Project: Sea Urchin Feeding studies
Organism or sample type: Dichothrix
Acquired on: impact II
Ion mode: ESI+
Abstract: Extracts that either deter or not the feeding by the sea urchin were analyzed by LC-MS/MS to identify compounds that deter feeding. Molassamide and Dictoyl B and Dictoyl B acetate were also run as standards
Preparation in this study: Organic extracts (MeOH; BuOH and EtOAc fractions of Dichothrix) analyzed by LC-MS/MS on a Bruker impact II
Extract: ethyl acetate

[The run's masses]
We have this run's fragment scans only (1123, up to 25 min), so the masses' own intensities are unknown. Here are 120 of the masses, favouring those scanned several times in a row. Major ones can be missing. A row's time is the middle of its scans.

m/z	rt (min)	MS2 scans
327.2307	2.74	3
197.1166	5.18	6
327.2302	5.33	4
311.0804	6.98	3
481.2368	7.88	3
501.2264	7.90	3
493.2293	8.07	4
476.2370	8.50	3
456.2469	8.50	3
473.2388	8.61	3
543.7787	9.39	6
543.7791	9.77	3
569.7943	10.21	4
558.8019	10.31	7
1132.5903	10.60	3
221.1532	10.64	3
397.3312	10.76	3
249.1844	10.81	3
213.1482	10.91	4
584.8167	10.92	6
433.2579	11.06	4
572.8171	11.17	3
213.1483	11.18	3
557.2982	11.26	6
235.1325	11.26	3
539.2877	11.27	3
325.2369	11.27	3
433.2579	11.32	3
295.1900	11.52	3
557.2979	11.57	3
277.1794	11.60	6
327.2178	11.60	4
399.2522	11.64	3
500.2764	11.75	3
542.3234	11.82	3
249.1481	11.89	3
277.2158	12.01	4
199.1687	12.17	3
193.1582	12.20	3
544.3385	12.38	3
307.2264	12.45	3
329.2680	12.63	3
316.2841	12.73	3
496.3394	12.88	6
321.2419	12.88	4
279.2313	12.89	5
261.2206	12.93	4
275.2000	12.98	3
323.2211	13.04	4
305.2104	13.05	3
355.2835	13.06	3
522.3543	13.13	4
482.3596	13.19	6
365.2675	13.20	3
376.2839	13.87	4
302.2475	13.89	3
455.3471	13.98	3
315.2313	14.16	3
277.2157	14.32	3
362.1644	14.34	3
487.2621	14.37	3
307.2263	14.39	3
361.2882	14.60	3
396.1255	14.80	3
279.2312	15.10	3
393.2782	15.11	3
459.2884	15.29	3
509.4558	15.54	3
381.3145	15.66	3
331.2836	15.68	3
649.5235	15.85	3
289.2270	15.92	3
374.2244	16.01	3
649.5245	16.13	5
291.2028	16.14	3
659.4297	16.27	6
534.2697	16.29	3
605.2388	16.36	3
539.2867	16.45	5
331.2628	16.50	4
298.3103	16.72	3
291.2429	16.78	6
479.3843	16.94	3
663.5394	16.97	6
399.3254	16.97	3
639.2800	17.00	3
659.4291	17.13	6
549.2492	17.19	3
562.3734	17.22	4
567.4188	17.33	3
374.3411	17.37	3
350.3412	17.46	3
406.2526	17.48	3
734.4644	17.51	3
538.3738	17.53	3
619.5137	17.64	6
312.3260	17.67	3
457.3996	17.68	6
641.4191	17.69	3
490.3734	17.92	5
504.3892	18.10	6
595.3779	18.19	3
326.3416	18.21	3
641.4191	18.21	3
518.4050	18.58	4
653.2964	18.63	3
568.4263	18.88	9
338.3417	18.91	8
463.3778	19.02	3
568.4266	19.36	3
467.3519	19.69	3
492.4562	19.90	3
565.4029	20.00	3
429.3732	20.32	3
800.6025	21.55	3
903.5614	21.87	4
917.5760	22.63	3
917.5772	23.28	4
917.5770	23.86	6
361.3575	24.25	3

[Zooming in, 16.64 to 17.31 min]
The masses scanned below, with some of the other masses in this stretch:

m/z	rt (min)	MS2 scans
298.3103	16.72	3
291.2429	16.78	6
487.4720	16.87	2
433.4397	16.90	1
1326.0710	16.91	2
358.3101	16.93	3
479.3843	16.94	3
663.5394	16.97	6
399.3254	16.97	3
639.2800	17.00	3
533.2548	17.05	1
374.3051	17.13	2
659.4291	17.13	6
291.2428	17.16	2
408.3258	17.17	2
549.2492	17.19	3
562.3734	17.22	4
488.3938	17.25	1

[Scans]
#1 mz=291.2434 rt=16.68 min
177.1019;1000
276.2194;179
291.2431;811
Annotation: The ion is C18H31N2O+.

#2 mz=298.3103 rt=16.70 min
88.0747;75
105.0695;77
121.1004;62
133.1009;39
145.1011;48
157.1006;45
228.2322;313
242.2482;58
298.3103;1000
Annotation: Best formula C19H39NO as [M+H]+; not identified further.

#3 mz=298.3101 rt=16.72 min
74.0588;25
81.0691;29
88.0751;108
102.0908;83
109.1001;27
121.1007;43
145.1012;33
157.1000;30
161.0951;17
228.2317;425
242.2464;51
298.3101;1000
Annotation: Precursor loses C4H8 to 242.2464. Likely formula C19H39NO ([M+H]+, ion C19H40NO+). Class: Fatty Acyls.
Candidates for C19H39NO [M+H]+, with the chance of each: amylamine-C14:0, CCCCCCCCCCCCCC(=O)NCCCCC: 18%; CCCCCCCCCCCCCC(=O)NCC(C)CC (in silico): 10%; 3-methylbutan-1-amine tetradecanoyl chloride, CCCCCCCCCCCCCC(=O)NCCC(C)C: 4%; not listed: 68%

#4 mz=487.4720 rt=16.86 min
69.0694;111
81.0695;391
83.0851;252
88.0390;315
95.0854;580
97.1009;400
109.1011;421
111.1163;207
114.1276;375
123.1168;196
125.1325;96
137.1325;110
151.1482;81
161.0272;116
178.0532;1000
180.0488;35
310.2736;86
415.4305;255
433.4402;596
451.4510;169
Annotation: Precursor loses 2 H2O to 451.4510, 3 H2O to 433.4402. Fragments with one fitting formula: 114.1276 C7H16N+, 109.1011 C8H13+, 97.1009 C7H13+, 95.0854 C7H11+, 81.0695 C6H9+. No formula scored well. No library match.

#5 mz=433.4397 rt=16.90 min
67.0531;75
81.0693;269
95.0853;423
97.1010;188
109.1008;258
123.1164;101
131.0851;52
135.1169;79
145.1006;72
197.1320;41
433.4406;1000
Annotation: The ion is C30H57O+.

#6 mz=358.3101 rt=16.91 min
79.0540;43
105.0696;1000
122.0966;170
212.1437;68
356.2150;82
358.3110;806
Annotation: Likely formula C24H39NO ([M+H]+, ion C24H40NO+).

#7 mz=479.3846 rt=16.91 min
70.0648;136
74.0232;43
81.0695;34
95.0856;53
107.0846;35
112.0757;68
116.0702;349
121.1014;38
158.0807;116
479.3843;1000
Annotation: Tentative composition C28H51N2O4+.

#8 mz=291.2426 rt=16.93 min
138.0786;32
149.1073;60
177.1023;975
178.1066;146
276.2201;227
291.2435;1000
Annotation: Tentative composition C18H31N2O+.

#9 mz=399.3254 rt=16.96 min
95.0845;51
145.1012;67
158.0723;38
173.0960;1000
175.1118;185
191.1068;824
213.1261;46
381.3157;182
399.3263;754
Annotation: Likely formula C27H42O2 ([M+H]+, ion C27H43O2+). Class: Steroids and steroid derivatives.
Candidates for C27H42O2 [M+H]+, with the chance of each: CC(C)CCCC(C)C1CCC2C3=C(CCC21C)C1(C)CCC(O)CC1=CC3=O: 44%; CC1=C(C=CC2=CCCC3(C)C2CCC3C(C)CCCC(C)C)CC(O)CC1=O: 6%; not listed: 50%

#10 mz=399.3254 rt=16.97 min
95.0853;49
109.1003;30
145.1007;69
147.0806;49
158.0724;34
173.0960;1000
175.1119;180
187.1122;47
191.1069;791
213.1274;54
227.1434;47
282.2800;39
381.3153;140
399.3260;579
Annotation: Likely formula C27H42O2 ([M+H]+, ion C27H43O2+). Class: Steroids and steroid derivatives.
Candidates for C27H42O2 [M+H]+, with the chance of each: CC(C)CCCC(C)C1CCC2C3=C(CCC21C)C1(C)CCC(O)CC1=CC3=O: 44%; CC1=C(C=CC2=CCCC3(C)C2CCC3C(C)CCCC(C)C)CC(O)CC1=O: 6%; not listed: 50%

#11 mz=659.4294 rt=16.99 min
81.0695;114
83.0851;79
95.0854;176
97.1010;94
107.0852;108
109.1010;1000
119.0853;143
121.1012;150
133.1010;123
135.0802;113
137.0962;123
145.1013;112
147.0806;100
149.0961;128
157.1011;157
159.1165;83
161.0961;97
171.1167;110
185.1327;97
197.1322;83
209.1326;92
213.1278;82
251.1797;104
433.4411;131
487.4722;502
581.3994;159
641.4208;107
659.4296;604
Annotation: [M+H]+ of C42H58O6: Fucoxanthin, CC(=O)OC1CC(C)(C)C(=C=CC(C)=CC=CC(C)=CC=CC=C(C)C=CC=C(C)C(=O)CC23OC2(C)CC(O)CC3(C)C)C(C)(O)C1, or an isomer much like it. Class: Prenol lipids.
Candidates for C42H58O6 [M+H]+, with the chance of each: Fucoxanthin, CC(=O)OC1CC(C)(C)C(=C=CC(C)=CC=CC(C)=CC=CC=C(C)C=CC=C(C)C(=O)CC23OC2(C)CC(O)CC3(C)C)C(C)(O)C1: 50%; not listed: 50%

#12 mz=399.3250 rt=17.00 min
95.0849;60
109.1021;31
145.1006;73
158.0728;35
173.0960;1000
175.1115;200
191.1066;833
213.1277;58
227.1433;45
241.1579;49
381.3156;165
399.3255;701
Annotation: Likely formula C27H42O2 ([M+H]+, ion C27H43O2+). Class: Steroids and steroid derivatives.
Candidates for C27H42O2 [M+H]+, with the chance of each: CC(C)CCCC(C)C1CCC2C3=C(CCC21C)C1(C)CCC(O)CC1=CC3=O: 44%; CC1=C(C=CC2=CCCC3(C)C2CCC3C(C)CCCC(C)C)CC(O)CC1=O: 6%; not listed: 50%

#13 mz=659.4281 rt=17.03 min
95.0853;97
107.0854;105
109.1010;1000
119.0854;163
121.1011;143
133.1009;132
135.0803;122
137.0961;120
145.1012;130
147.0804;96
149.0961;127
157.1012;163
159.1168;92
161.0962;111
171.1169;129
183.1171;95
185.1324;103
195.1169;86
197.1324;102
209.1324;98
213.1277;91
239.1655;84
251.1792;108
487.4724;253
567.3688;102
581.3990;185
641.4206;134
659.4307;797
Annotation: C42H58O6, seen as [M+H]+. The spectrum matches Fucoxanthin, CC(=O)OC1CC(C)(C)C(=C=CC(C)=CC=CC(C)=CC=CC=C(C)C=CC=C(C)C(=O)CC23OC2(C)CC(O)CC3(C)C)C(C)(O)C1 (MSI level 2). No standard was run, so an isomer is possible.

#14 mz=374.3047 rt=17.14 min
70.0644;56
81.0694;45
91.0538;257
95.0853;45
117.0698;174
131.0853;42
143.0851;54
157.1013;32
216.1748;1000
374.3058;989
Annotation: The ion is C24H40NO2+.

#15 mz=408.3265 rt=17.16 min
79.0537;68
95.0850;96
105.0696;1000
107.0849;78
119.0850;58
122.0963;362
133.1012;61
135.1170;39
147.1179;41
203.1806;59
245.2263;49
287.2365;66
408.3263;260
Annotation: Likely formula C28H41NO ([M+H]+, ion C28H42NO+). Class: Fatty Acyls.

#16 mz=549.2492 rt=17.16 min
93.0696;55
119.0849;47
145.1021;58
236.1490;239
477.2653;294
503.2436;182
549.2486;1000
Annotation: Precursor loses CH2O2 to 503.2436. Fragments with one fitting formula: 119.0849 C9H11+, 93.0696 C7H9+. Ranked ion formulas (unconfirmed): C20H41N2O15+ 0.67. Top candidate: [M+H]+ of C20H40N2O15. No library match.

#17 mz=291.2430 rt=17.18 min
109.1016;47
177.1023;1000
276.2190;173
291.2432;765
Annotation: The ion is C18H31N2O+.

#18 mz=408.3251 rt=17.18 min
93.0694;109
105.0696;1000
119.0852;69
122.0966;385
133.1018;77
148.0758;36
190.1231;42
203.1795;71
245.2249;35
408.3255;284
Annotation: Likely formula C28H41NO ([M+H]+, ion C28H42NO+). Class: Fatty Acyls.

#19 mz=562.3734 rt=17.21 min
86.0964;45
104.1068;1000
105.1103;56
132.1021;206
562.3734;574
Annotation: [M+H]+ of C32H51NO7; a weak lead is LDGCC 22:6, CCC=CCC=CCC=CCC=CCC=CCC=CCCC(=O)OCC(O)COC(OCC[N+](C)(C)C)C(=O)[O-] or something close to it. Class: Glycerolipids.

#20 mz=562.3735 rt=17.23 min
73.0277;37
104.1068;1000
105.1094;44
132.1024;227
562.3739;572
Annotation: [M+H]+ of C32H51NO7; a weak lead is LDGCC 22:6, CCC=CCC=CCC=CCC=CCC=CCC=CCCC(=O)OCC(O)COC(OCC[N+](C)(C)C)C(=O)[O-] or something close to it.

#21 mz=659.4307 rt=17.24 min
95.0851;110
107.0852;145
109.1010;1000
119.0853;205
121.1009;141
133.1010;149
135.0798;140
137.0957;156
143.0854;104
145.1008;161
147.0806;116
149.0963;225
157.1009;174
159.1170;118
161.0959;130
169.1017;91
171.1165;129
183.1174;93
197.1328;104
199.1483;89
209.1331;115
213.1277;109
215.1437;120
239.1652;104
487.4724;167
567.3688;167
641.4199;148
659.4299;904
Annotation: [M+H]+, C42H58O6, CC(=O)OC1CC(C)(C)C(=C=CC(C)=CC=CC(C)=CC=CC=C(C)C=CC=C(C)C(=O)CC23OC2(C)CC(O)CC3(C)C)C(C)(O)C1, Fucoxanthin [level 2]

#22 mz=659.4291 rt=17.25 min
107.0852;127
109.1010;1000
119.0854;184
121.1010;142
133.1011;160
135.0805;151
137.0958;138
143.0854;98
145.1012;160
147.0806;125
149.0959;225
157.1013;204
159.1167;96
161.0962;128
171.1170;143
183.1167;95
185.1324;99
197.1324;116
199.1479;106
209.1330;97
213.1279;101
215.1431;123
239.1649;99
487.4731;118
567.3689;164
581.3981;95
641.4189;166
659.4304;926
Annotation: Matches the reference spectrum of Fucoxanthin. Formula C42H58O6, ion [M+H]+, structure CC(=O)OC1CC(C)(C)C(=C=CC(C)=CC=CC(C)=CC=CC=C(C)C=CC=C(C)C(=O)CC23OC2(C)CC(O)CC3(C)C)C(C)(O)C1. Class: Lipids and lipid-like molecules / Prenol lipids.

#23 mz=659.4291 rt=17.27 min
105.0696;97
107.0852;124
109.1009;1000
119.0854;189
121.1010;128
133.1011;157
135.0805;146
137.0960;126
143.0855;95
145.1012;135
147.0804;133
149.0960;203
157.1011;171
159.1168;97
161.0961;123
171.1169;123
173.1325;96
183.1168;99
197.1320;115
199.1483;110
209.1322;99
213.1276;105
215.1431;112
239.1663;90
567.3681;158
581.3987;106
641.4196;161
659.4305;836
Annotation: Neutral formula C42H58O6 ([M+H]+); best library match Fucoxanthin, SMILES CC(=O)OC1CC(C)(C)C(=C=CC(C)=CC=CC(C)=CC=CC=C(C)C=CC=C(C)C(=O)CC23OC2(C)CC(O)CC3(C)C)C(C)(O)C1. Class: Prenol lipids.

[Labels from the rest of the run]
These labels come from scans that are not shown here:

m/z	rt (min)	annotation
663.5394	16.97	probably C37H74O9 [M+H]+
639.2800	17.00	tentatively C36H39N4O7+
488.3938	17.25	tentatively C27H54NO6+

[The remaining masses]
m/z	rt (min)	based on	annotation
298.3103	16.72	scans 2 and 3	probably C19H39NO [M+H]+
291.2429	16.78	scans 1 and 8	C18H31N2O+
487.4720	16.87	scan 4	unknown
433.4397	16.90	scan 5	C30H57O+
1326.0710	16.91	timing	probably [2M+H]+ of the molecule that gives 663.5394 (C37H74O9)
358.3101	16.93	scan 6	probably C24H39NO [M+H]+
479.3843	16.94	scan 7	tentatively C28H51N2O4+
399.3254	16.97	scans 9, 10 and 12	probably C27H42O2 [M+H]+
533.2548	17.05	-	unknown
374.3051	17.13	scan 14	C24H40NO2+
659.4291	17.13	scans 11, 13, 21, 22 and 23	Fucoxanthin or an isomer, C42H58O6 [M+H]+
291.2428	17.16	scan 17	C18H31N2O+
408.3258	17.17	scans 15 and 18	probably C28H41NO [M+H]+
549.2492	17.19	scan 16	unknown
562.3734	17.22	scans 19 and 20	tentatively LDGCC 22:6 or an isomer, C32H51NO7 [M+H]+

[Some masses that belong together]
- At 16.97 min, 2 masses probably come from one molecule, C37H74O9: 663.5394 [M+H]+ and 1326.0710 [2M+H]+.